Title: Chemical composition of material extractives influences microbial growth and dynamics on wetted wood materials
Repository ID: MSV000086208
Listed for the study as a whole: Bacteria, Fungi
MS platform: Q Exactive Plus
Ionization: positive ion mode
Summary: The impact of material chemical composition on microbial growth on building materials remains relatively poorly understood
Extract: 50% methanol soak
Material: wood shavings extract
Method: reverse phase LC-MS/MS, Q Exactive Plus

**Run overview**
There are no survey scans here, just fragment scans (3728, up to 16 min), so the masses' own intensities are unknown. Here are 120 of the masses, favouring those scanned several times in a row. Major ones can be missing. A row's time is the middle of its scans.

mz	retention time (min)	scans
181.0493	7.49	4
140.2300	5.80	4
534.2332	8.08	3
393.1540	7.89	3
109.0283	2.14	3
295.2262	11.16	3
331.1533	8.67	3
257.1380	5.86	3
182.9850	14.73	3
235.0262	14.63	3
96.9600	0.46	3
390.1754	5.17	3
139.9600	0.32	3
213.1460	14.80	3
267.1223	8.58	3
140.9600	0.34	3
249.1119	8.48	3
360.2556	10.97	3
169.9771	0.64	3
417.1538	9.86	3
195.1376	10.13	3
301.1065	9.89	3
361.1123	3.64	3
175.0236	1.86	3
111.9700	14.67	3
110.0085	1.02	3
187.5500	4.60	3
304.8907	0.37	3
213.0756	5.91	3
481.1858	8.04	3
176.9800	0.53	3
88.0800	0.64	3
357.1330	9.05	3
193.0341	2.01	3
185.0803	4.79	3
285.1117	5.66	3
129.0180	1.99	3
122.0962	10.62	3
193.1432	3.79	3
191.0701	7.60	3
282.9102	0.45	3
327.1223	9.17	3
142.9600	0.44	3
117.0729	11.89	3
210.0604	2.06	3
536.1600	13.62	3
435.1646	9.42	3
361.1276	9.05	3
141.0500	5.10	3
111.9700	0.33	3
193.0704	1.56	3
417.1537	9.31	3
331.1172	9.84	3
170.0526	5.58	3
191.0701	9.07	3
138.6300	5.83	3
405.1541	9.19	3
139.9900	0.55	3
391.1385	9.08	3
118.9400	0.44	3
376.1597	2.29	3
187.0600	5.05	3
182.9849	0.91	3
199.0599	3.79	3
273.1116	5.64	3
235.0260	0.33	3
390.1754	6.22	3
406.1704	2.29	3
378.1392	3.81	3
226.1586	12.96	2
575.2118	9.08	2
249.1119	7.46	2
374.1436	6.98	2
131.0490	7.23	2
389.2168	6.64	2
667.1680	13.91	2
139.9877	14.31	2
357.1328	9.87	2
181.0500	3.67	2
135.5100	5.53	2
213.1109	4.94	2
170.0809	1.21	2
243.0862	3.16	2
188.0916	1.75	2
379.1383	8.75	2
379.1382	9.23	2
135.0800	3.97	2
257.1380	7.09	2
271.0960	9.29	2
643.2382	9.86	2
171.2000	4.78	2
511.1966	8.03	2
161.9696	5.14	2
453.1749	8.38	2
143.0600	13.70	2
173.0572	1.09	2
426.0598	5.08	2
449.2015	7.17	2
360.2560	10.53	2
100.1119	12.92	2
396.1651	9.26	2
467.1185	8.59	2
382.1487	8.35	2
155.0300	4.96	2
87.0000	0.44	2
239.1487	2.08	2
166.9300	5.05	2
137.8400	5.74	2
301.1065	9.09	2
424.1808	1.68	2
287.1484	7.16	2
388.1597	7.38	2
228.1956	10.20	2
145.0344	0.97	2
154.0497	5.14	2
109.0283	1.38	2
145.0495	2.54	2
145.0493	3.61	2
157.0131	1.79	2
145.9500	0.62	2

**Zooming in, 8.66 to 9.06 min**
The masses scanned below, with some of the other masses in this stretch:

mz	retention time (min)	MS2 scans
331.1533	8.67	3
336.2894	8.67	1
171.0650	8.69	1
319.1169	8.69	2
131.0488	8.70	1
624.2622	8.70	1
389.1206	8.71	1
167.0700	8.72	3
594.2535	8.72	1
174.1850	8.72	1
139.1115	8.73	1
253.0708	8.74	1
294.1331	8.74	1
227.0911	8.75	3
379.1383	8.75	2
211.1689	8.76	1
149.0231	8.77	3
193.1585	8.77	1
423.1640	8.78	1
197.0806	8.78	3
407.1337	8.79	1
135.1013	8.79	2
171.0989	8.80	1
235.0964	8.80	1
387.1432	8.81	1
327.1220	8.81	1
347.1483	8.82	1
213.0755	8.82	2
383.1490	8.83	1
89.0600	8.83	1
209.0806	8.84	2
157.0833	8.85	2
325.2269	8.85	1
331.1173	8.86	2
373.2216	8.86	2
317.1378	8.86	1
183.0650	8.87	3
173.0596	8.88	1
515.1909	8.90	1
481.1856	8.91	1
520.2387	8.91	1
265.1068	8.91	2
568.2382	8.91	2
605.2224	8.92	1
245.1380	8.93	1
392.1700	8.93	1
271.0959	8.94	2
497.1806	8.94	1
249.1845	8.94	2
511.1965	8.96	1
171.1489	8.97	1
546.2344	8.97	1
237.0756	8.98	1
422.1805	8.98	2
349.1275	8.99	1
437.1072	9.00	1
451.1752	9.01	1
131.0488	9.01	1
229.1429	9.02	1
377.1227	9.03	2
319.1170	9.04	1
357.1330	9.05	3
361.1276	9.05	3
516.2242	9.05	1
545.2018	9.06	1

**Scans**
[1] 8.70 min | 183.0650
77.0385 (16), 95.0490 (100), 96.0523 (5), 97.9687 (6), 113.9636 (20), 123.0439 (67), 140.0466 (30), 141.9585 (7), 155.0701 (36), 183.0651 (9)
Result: [M+H]+ of Syringaldehyde (C9H10O4); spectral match. COc1cc(C=O)cc(OC)c1O.
Peak assignments: 77.0385 C6H5+ phenyl | 95.0490 C6H7O+ (C3H4O3 lost) | 123.0439 C7H7O2+ (C2H4O2 lost) | 140.0466 C7H8O3+• | 155.0701 C8H11O3+ (CO lost) | 183.0651 precursor

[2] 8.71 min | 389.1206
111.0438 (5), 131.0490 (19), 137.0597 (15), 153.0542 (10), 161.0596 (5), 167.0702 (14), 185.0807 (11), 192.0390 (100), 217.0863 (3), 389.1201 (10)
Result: C18H22NaO8+; most likely C18H22O8 as [M+Na]+. No structure assigned. Estimated probability 0.91.
Possible structures for C18H22O8 [M+Na]+ (probability): COc1cc(C(O)C(CO)Oc2c(OC)cc(O)cc2OC)ccc1O (14%) | COc1cc(C(O)COc2c(OC)cc(O)cc2OC)cc(OC)c1O (in silico) (3%) | not listed (83%)
Peak assignments: 111.0438 C6H7O2+ | 131.0490 C9H7O+ | 137.0597 C8H9O2+ | 153.0542 C8H9O3+ | 161.0596 C10H9O2+ | 167.0702 C9H11O3+ | 185.0807 C9H13O4+ | 192.0390 C8H9NaO4+• | 389.1201 precursor

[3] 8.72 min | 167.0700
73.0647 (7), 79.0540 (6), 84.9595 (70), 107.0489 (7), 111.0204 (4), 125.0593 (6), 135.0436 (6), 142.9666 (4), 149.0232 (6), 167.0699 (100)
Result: C9H11O3+; most likely C9H10O3 as [M+H]+. No structure assigned.

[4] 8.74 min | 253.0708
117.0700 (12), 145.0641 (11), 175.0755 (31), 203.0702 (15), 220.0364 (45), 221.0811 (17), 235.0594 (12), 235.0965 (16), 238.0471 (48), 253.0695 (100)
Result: Tentative composition C12H13O6+. Estimated probability 0.82.
Peak assignments: 117.0700 C9H9+ | 145.0641 C10H9O+ | 175.0755 C11H11O2+ (CH2O4 lost) | 220.0364 C11H8O5+• | 235.0594 C12H11O5+ (H2O lost) | 238.0471 C11H10O6+• | 253.0695 precursor

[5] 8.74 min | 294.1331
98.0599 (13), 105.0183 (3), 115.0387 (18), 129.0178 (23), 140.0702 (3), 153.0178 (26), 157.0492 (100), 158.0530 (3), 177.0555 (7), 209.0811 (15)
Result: Composition C15H20NO5+; not identified further. Estimated probability 0.97.
Peak assignments: 98.0599 C5H8NO+ | 115.0387 C5H7O3+ | 129.0178 C5H5O4+ | 153.0178 C7H5O4+ | 157.0492 C7H9O4+ | 209.0811 C11H13O4+ (C4H7NO lost)

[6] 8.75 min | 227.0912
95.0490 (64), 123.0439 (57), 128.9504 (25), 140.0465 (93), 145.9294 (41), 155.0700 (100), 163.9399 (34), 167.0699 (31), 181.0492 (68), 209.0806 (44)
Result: Composition C11H15O5+; not identified further. Estimated probability 1.00.
Peak assignments: 95.0490 C6H7O+ | 123.0439 C7H7O2+ | 140.0465 C7H8O3+• | 155.0700 C8H11O3+ (C3H4O2 lost) | 167.0699 C9H11O3+ (C2H4O2 lost) | 181.0492 C9H9O4+ (C2H6O lost) | 209.0806 C11H13O4+ (H2O lost)

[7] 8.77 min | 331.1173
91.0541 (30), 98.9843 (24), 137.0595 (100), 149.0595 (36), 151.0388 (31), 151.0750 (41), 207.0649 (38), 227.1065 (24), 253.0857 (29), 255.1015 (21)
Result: Composition C18H19O6+; not identified further. Estimated probability 0.99.
Peak assignments: 91.0541 C7H7+ | 137.0595 C8H9O2+ | 149.0595 C9H9O2+ | 151.0388 C8H7O3+ | 151.0750 C9H11O2+ | 207.0649 C11H11O4+ | 227.1065 C15H15O2+ | 253.0857 C16H13O3+ (C2H6O3 lost) | 255.1015 C16H15O3+ (C2H4O3 lost)

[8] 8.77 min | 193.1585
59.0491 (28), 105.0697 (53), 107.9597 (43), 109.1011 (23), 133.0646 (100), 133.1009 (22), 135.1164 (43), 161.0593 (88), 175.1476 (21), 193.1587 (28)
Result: Composition C13H21O+; not identified further.

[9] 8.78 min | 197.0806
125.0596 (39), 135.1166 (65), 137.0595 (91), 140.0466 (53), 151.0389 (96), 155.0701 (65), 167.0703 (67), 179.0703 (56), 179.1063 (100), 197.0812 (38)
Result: Composition C10H13O4+; not identified further. Estimated probability 0.99.
Possible structures for C10H12O4 [M+H]+ (probability): beta-Hydroxypropiovanillone, COc1cc(C(=O)CCO)ccc1O (15%) | not listed (85%)
Peak assignments: 125.0596 C7H9O2+ (C3H4O2 lost) | 137.0595 C8H9O2+ (C2H4O2 lost) | 140.0466 C7H8O3+• | 151.0389 C8H7O3+ (C2H6O lost) | 155.0701 C8H11O3+ (C2H2O lost) | 167.0703 C9H11O3+ (CH2O lost) | 179.0703 C10H11O3+ (H2O lost) | 197.0812 precursor

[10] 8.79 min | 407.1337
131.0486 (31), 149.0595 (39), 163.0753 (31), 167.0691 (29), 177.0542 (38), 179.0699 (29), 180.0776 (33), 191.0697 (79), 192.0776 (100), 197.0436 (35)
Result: Tentative composition C20H23O9+. Estimated probability 0.65.
Peak assignments: 131.0486 C9H7O+ | 149.0595 C9H9O2+ | 163.0753 C10H11O2+ | 167.0691 C9H11O3+ | 177.0542 C10H9O3+ | 179.0699 C10H11O3+ | 180.0776 C10H12O3+• | 191.0697 C11H11O3+ | 192.0776 C11H12O3+• | 197.0436 C9H9O5+

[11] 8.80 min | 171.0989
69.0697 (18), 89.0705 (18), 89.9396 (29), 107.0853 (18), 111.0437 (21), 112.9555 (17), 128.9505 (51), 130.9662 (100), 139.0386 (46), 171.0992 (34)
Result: Not annotated.

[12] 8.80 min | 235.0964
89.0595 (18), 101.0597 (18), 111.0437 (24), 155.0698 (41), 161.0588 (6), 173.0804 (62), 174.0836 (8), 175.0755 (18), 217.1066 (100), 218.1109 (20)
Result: C13H15O4+; most likely C13H14O4 as [M+H]+. No structure assigned.

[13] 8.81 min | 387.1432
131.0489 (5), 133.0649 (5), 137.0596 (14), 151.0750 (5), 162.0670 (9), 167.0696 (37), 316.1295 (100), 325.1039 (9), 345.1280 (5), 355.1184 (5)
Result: Tentative composition C21H23O7+. Estimated probability 0.69.
Peak assignments: 131.0489 C9H7O+ | 133.0649 C9H9O+ | 137.0596 C8H9O2+ | 151.0750 C9H11O2+ | 167.0696 C9H11O3+ | 316.1295 C18H20O5+• | 355.1184 C20H19O6+ (CH4O lost)

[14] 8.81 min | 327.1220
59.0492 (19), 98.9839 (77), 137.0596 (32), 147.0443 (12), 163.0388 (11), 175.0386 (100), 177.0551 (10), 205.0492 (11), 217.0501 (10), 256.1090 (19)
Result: Tentative composition C19H19O5+. Estimated probability 0.81.
Peak assignments: 59.0492 C3H7O+ | 137.0596 C8H9O2+ | 147.0443 C9H7O2+ | 163.0388 C9H7O3+ | 175.0386 C10H7O3+ | 177.0551 C10H9O3+ | 205.0492 C11H9O4+ | 217.0501 C12H9O4+ | 256.1090 C16H16O3+•

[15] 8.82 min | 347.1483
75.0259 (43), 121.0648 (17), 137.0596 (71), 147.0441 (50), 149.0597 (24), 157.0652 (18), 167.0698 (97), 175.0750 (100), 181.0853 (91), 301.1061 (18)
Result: Composition C19H23O6+; not identified further. Estimated probability 1.00.
Peak assignments: 121.0648 C8H9O+ | 137.0596 C8H9O2+ | 147.0441 C9H7O2+ | 149.0597 C9H9O2+ | 157.0652 C11H9O+ | 167.0698 C9H11O3+ | 175.0750 C11H11O2+ | 181.0853 C10H13O3+ | 301.1061 C17H17O5+ (C2H6O lost)

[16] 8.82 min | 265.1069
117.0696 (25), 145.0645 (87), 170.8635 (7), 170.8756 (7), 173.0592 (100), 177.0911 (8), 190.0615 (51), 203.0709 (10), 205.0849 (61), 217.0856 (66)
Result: Composition C14H17O5+; not identified further. May be an in-source fragment. Estimated probability 1.00.
Peak assignments: 117.0696 C9H9+ | 145.0645 C10H9O+ | 173.0592 C11H9O2+ (C3H8O3 lost) | 177.0911 C11H13O2+ (C3H4O3 lost) | 190.0615 C11H10O3+• | 203.0709 C12H11O3+ (C2H6O2 lost) | 205.0849 C12H13O3+ (C2H4O2 lost) | 217.0856 C13H13O3+ (CH4O2 lost)

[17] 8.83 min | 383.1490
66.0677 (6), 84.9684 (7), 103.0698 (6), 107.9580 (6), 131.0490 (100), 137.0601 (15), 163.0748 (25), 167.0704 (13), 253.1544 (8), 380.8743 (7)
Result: Tentative composition C22H23O6+. Estimated probability 0.73.
Peak assignments: 131.0490 C9H7O+ | 137.0601 C8H9O2+ | 163.0748 C10H11O2+ | 167.0704 C9H11O3+

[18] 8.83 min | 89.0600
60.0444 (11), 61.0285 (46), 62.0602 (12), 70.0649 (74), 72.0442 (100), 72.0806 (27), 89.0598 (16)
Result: Neutral losses: C2H4 to 61.0285. Low-mass fragments fit 61.0285 C2H5O2+, 60.0444 C2H6NO+.

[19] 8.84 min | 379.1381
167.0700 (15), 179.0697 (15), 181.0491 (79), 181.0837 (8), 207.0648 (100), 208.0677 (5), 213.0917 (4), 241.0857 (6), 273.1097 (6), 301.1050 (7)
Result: C19H23O8+; most likely C19H22O8 as [M+H]+. No structure assigned. Estimated probability 0.96.
Possible structures for C19H22O8 [M+H]+ (probability): COc1cc(C(=O)C(CO)c2cc(OC)c(O)c(OC)c2)cc(OC)c1O (19%) | COc1cc(C(=O)C(CO)Oc2c(OC)cccc2OC)cc(OC)c1O (7%) | not listed (74%)
Peak assignments: 167.0700 C9H11O3+ | 179.0697 C10H11O3+ | 181.0491 C9H9O4+ | 207.0648 C11H11O4+ | 241.0857 C15H13O3+ | 301.1050 C17H17O5+ (C2H6O3 lost)

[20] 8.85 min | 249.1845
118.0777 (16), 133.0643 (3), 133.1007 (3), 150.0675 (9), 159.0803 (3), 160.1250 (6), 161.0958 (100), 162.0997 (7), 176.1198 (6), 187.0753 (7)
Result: C16H25O2+; most likely C16H24O2 as [M+H]+. No structure assigned. Estimated probability 0.77.
Peak assignments: 118.0777 C9H10+• | 161.0958 C11H13O+ (C5H12O lost)

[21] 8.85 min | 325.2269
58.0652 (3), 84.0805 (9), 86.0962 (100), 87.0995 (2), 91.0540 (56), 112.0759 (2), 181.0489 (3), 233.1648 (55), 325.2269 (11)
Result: [M]+, C21H29N2O, CC[N+](CC)(CC(=O)Nc1c(C)cccc1C)Cc1ccccc1, Denatonium [level 2] A positional isomer or stereoisomer could give the same spectrum.
Peak assignments: 58.0652 C3H8N+ | 84.0805 C5H10N+ | 86.0962 C5H12N+ | 91.0540 C7H7+ benzyl/tropylium | 112.0759 C6H10NO+ | 233.1648 C14H21N2O+ (C7H8 lost) | 325.2269 precursor

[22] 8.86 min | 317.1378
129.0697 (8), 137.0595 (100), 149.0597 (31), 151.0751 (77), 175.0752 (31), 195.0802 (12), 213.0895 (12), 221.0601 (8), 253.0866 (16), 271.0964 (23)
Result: C18H21O5+; most likely C18H20O5 as [M+H]+. No structure assigned. Estimated probability 0.94.
Peak assignments: 129.0697 C10H9+ | 137.0595 C8H9O2+ | 149.0597 C9H9O2+ | 151.0751 C9H11O2+ | 175.0752 C11H11O2+ | 195.0802 C14H11O+ | 221.0601 C15H9O2+ | 253.0866 C16H13O3+ | 271.0964 C16H15O4+ (C2H6O lost)

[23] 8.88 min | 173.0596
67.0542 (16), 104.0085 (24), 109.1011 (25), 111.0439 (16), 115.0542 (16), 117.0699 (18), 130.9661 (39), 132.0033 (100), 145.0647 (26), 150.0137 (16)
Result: Composition C11H9O2+; not identified further. Much of the strong signal is not assigned to this ion.

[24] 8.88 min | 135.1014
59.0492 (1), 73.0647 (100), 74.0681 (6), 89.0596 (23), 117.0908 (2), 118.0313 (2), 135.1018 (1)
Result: Likely 2-(2-Ethoxyethoxy)ethanol, CCOCCOCCO (C6H14O3, [M+H]+). Estimated probability 0.80. Class: Organooxygen compounds.
Possible structures for C6H14O3 [M+H]+ (probability): 2-(2-Ethoxyethoxy)ethanol, CCOCCOCCO (80%) | not listed (20%)
Peak assignments: 73.0647 C4H9O+ (*CCOCC) | 89.0596 C4H9O2+ (C2H6O lost) | 135.1018 precursor

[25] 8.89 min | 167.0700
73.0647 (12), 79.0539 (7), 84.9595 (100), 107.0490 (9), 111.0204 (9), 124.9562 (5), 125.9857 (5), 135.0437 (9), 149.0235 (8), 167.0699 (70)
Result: C9H11O3+; most likely C9H10O3 as [M+H]+. No structure assigned. Much of the strong signal is not assigned to this ion.

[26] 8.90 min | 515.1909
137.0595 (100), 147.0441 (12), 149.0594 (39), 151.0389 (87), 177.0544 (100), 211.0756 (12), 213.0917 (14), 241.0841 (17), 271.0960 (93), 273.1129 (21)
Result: Tentative composition C27H31O10+. Estimated probability 0.81.
Peak assignments: 137.0595 C8H9O2+ | 147.0441 C9H7O2+ | 149.0594 C9H9O2+ | 151.0389 C8H7O3+ | 177.0544 C10H9O3+ | 211.0756 C14H11O2+ | 213.0917 C14H13O2+ | 271.0960 C16H15O4+ | 273.1129 C16H17O4+

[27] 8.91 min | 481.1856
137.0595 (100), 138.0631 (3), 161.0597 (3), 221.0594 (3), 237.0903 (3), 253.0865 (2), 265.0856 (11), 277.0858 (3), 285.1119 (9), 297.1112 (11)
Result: Tentative composition C27H29O8+. Estimated probability 0.86.
Peak assignments: 137.0595 C8H9O2+ | 265.0856 C17H13O3+ | 285.1119 C17H17O4+ | 297.1112 C18H17O4+

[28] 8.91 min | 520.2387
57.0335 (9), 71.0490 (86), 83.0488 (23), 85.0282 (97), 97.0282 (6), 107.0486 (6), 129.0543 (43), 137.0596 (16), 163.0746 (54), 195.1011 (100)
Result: [M+NH4]+ of C23H34O12; a weak lead is C=CCc1cc(OC)c(OC2OC(COC3OC(C)C(O)C(O)C3O)C(O)C(O)C2O)c(OC)c1 or something close to it. Estimated probability 0.52.
Possible structures for C23H34O12 [M+NH4]+ (probability): C=CCc1cc(OC)c(OC2OC(COC3OC(C)C(O)C(O)C3O)C(O)C(O)C2O)c(OC)c1 (38%) | not listed (62%)
Peak assignments: 57.0335 C3H5O+ | 71.0490 C4H7O+ | 83.0488 C5H7O+ | 85.0282 C4H5O2+ | 97.0282 C5H5O2+ | 107.0486 C7H7O+ | 129.0543 C6H9O3+ | 137.0596 C8H9O2+ | 163.0746 C10H11O2+ | 195.1011 C11H15O3+

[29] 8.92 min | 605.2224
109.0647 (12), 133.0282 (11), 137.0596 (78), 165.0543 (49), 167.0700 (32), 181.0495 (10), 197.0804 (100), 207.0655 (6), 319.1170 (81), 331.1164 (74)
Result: C30H37O13+; most likely C30H36O13 as [M+H]+. No structure assigned. Estimated probability 0.87.
Peak assignments: 109.0647 C7H9O+ | 133.0282 C8H5O2+ | 137.0596 C8H9O2+ | 165.0543 C9H9O3+ | 167.0700 C9H11O3+ | 181.0495 C9H9O4+ | 197.0804 C10H13O4+ | 207.0655 C11H11O4+ | 319.1170 C17H19O6+ | 331.1164 C18H19O6+

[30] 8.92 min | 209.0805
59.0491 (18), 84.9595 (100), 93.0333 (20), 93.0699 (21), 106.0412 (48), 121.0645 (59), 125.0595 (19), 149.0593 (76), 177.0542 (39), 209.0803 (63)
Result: Composition C11H13O4+; not identified further. Estimated probability 1.00.
Possible structures for C11H12O4 [M+H]+ (probability): Sinapaldehyde, COc1cc(C=CC=O)cc(OC)c1O (19%) | Methyl ferulate, COC(=O)C=Cc1ccc(O)c(OC)c1 (6%) | not listed (75%)
Peak assignments: 59.0491 C3H7O+ | 93.0333 C6H5O+ | 93.0699 C7H9+ | 106.0412 C7H6O+• | 121.0645 C8H9O+ (C3H4O3 lost) | 125.0595 C7H9O2+ (C4H4O2 lost) | 149.0593 C9H9O2+ (C2H4O2 lost) | 177.0542 C10H9O3+ (CH4O lost) | 209.0803 precursor

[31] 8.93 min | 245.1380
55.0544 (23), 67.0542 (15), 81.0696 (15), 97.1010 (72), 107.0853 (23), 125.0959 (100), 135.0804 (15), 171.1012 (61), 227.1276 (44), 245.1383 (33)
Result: Composition C12H21O5+; not identified further. Estimated probability 1.00.
Peak assignments: 55.0544 C4H7+ | 67.0542 C5H7+ | 81.0696 C6H9+ | 97.1010 C7H13+ | 107.0853 C8H11+ | 125.0959 C8H13O+ | 135.0804 C9H11O+ | 171.1012 C9H15O3+ (C3H6O2 lost) | 227.1276 C12H19O4+ (H2O lost) | 245.1383 precursor

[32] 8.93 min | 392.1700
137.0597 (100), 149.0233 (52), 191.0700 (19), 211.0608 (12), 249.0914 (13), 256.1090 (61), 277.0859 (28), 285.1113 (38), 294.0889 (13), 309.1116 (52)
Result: C20H26NO7+; most likely C20H22O7 as [M+NH4]+. No structure assigned. Estimated probability 0.93.
Peak assignments: 137.0597 C8H9O2+ | 149.0233 C8H5O3+ | 191.0700 C11H11O3+ | 211.0608 C10H11O5+ | 249.0914 C17H13O2+ | 256.1090 C16H16O3+• | 277.0859 C18H13O3+ | 285.1113 C17H17O4+ | 294.0889 C18H14O4+• | 309.1116 C19H17O4+

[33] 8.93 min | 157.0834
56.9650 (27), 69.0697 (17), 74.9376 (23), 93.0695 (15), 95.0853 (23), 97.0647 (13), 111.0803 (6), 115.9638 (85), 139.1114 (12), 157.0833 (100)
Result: Tentative composition C6H14NaO3+. This scan alone may not settle the call. Much of the strong signal is not assigned to this ion.

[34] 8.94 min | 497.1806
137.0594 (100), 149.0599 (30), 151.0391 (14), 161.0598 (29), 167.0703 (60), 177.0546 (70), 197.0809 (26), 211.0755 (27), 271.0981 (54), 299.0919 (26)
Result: C27H29O9+; most likely C27H28O9 as [M+H]+. No structure assigned. Estimated probability 0.72.
Peak assignments: 137.0594 C8H9O2+ | 149.0599 C9H9O2+ | 151.0391 C8H7O3+ | 161.0598 C10H9O2+ | 167.0703 C9H11O3+ | 177.0546 C10H9O3+ | 197.0809 C10H13O4+ | 211.0755 C14H11O2+ | 299.0919 C17H15O5+

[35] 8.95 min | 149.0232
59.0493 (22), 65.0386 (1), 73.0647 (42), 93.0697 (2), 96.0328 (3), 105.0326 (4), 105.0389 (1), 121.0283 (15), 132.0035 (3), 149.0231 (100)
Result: Tentative composition C8H5O3+. This scan alone may not settle the call.

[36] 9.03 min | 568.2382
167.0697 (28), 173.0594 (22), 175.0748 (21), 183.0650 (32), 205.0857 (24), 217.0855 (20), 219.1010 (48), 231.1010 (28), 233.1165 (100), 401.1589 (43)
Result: C27H38NO12+; most likely C27H34O12 as [M+NH4]+. No structure assigned. Estimated probability 0.97.
Peak assignments: 167.0697 C9H11O3+ | 173.0594 C11H9O2+ | 175.0748 C11H11O2+ | 183.0650 C9H11O4+ | 205.0857 C12H13O3+ | 217.0855 C13H13O3+ | 219.1010 C13H15O3+ | 231.1010 C14H15O3+ | 233.1165 C14H17O3+ | 401.1589 C22H25O7+

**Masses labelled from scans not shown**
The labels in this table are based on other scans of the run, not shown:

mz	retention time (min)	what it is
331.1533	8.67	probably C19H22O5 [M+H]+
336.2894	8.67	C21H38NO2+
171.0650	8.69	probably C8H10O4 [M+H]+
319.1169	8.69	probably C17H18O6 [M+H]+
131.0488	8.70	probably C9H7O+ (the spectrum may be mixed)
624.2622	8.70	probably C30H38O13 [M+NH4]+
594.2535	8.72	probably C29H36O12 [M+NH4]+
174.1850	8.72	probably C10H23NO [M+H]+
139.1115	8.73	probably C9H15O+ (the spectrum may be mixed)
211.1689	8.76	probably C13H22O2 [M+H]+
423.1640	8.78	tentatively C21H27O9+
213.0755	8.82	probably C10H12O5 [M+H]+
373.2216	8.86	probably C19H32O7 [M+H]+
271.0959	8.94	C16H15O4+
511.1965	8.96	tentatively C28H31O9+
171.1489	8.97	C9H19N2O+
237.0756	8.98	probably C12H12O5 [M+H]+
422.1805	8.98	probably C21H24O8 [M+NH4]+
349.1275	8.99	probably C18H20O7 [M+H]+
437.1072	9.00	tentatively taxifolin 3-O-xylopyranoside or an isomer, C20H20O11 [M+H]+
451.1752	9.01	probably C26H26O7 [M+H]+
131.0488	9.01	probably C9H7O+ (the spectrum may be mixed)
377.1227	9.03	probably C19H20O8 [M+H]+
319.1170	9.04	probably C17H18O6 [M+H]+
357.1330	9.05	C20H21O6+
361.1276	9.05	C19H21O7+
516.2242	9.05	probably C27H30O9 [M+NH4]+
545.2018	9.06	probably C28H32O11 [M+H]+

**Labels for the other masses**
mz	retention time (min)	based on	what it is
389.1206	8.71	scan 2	probably C18H22O8 [M+Na]+
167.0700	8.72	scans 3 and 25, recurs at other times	probably C9H10O3 [M+H]+ (perhaps background, or a peak's tail)
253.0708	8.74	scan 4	tentatively C12H13O6+
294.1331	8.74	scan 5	C15H20NO5+
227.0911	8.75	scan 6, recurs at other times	C11H15O5+ (perhaps background, or a peak's tail)
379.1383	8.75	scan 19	probably C19H22O8 [M+H]+
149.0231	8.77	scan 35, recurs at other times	tentatively C8H5O3+ (perhaps background, or a peak's tail)
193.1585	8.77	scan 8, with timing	probably [M+H-H2O]+ of the molecule that gives 211.1689 (C13H22O2)
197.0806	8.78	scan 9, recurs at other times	C10H13O4+ (perhaps background, or a peak's tail)
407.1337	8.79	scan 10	tentatively C20H23O9+
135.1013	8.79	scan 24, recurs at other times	likely 2-(2-Ethoxyethoxy)ethanol, C6H14O3 [M+H]+, usually a lab contaminant (perhaps background, or a peak's tail)
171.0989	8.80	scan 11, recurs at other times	unassigned (perhaps background, or a peak's tail)
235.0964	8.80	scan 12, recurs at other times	probably C13H14O4 [M+H]+ (perhaps background, or a peak's tail)
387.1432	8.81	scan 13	tentatively C21H23O7+
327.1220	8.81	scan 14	tentatively C19H19O5+
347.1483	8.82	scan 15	C19H23O6+
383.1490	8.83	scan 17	tentatively C22H23O6+
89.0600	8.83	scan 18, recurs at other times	unassigned (perhaps background, or a peak's tail)
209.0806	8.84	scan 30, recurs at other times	C11H13O4+ (perhaps background, or a peak's tail)
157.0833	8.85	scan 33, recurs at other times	tentatively C6H14NaO3+ (the spectrum may be mixed) (perhaps background, or a peak's tail)
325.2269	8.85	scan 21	putatively Denatonium, C21H29N2O [M]+, usually a lab contaminant
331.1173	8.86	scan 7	C18H19O6+
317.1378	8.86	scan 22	probably C18H20O5 [M+H]+
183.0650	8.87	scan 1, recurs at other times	putatively Syringaldehyde, C9H10O4 [M+H]+ (perhaps background, or a peak's tail)
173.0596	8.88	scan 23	probably C11H9O2+ (the spectrum may be mixed)
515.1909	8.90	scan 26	tentatively C27H31O10+
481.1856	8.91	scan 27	tentatively C27H29O8+
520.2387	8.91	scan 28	tentatively C=CCc1cc(OC)c(OC2OC(COC3OC(C)C(O)C(O)C3O)C(O)C(O)C2O)c(OC)c1 or an isomer, C23H34O12 [M+NH4]+
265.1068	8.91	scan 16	C14H17O5+
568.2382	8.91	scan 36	probably C27H34O12 [M+NH4]+
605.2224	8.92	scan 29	probably C30H36O13 [M+H]+
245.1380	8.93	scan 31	C12H21O5+
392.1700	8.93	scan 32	probably C20H22O7 [M+NH4]+
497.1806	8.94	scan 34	probably C27H28O9 [M+H]+
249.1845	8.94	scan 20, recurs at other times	probably C16H24O2 [M+H]+ (perhaps background, or a peak's tail)
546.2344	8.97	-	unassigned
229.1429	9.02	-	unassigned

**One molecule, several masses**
- At 8.76 min, 2 masses probably come from one molecule, C13H22O2: 211.1689 [M+H]+ and 193.1585 [M+H-H2O]+.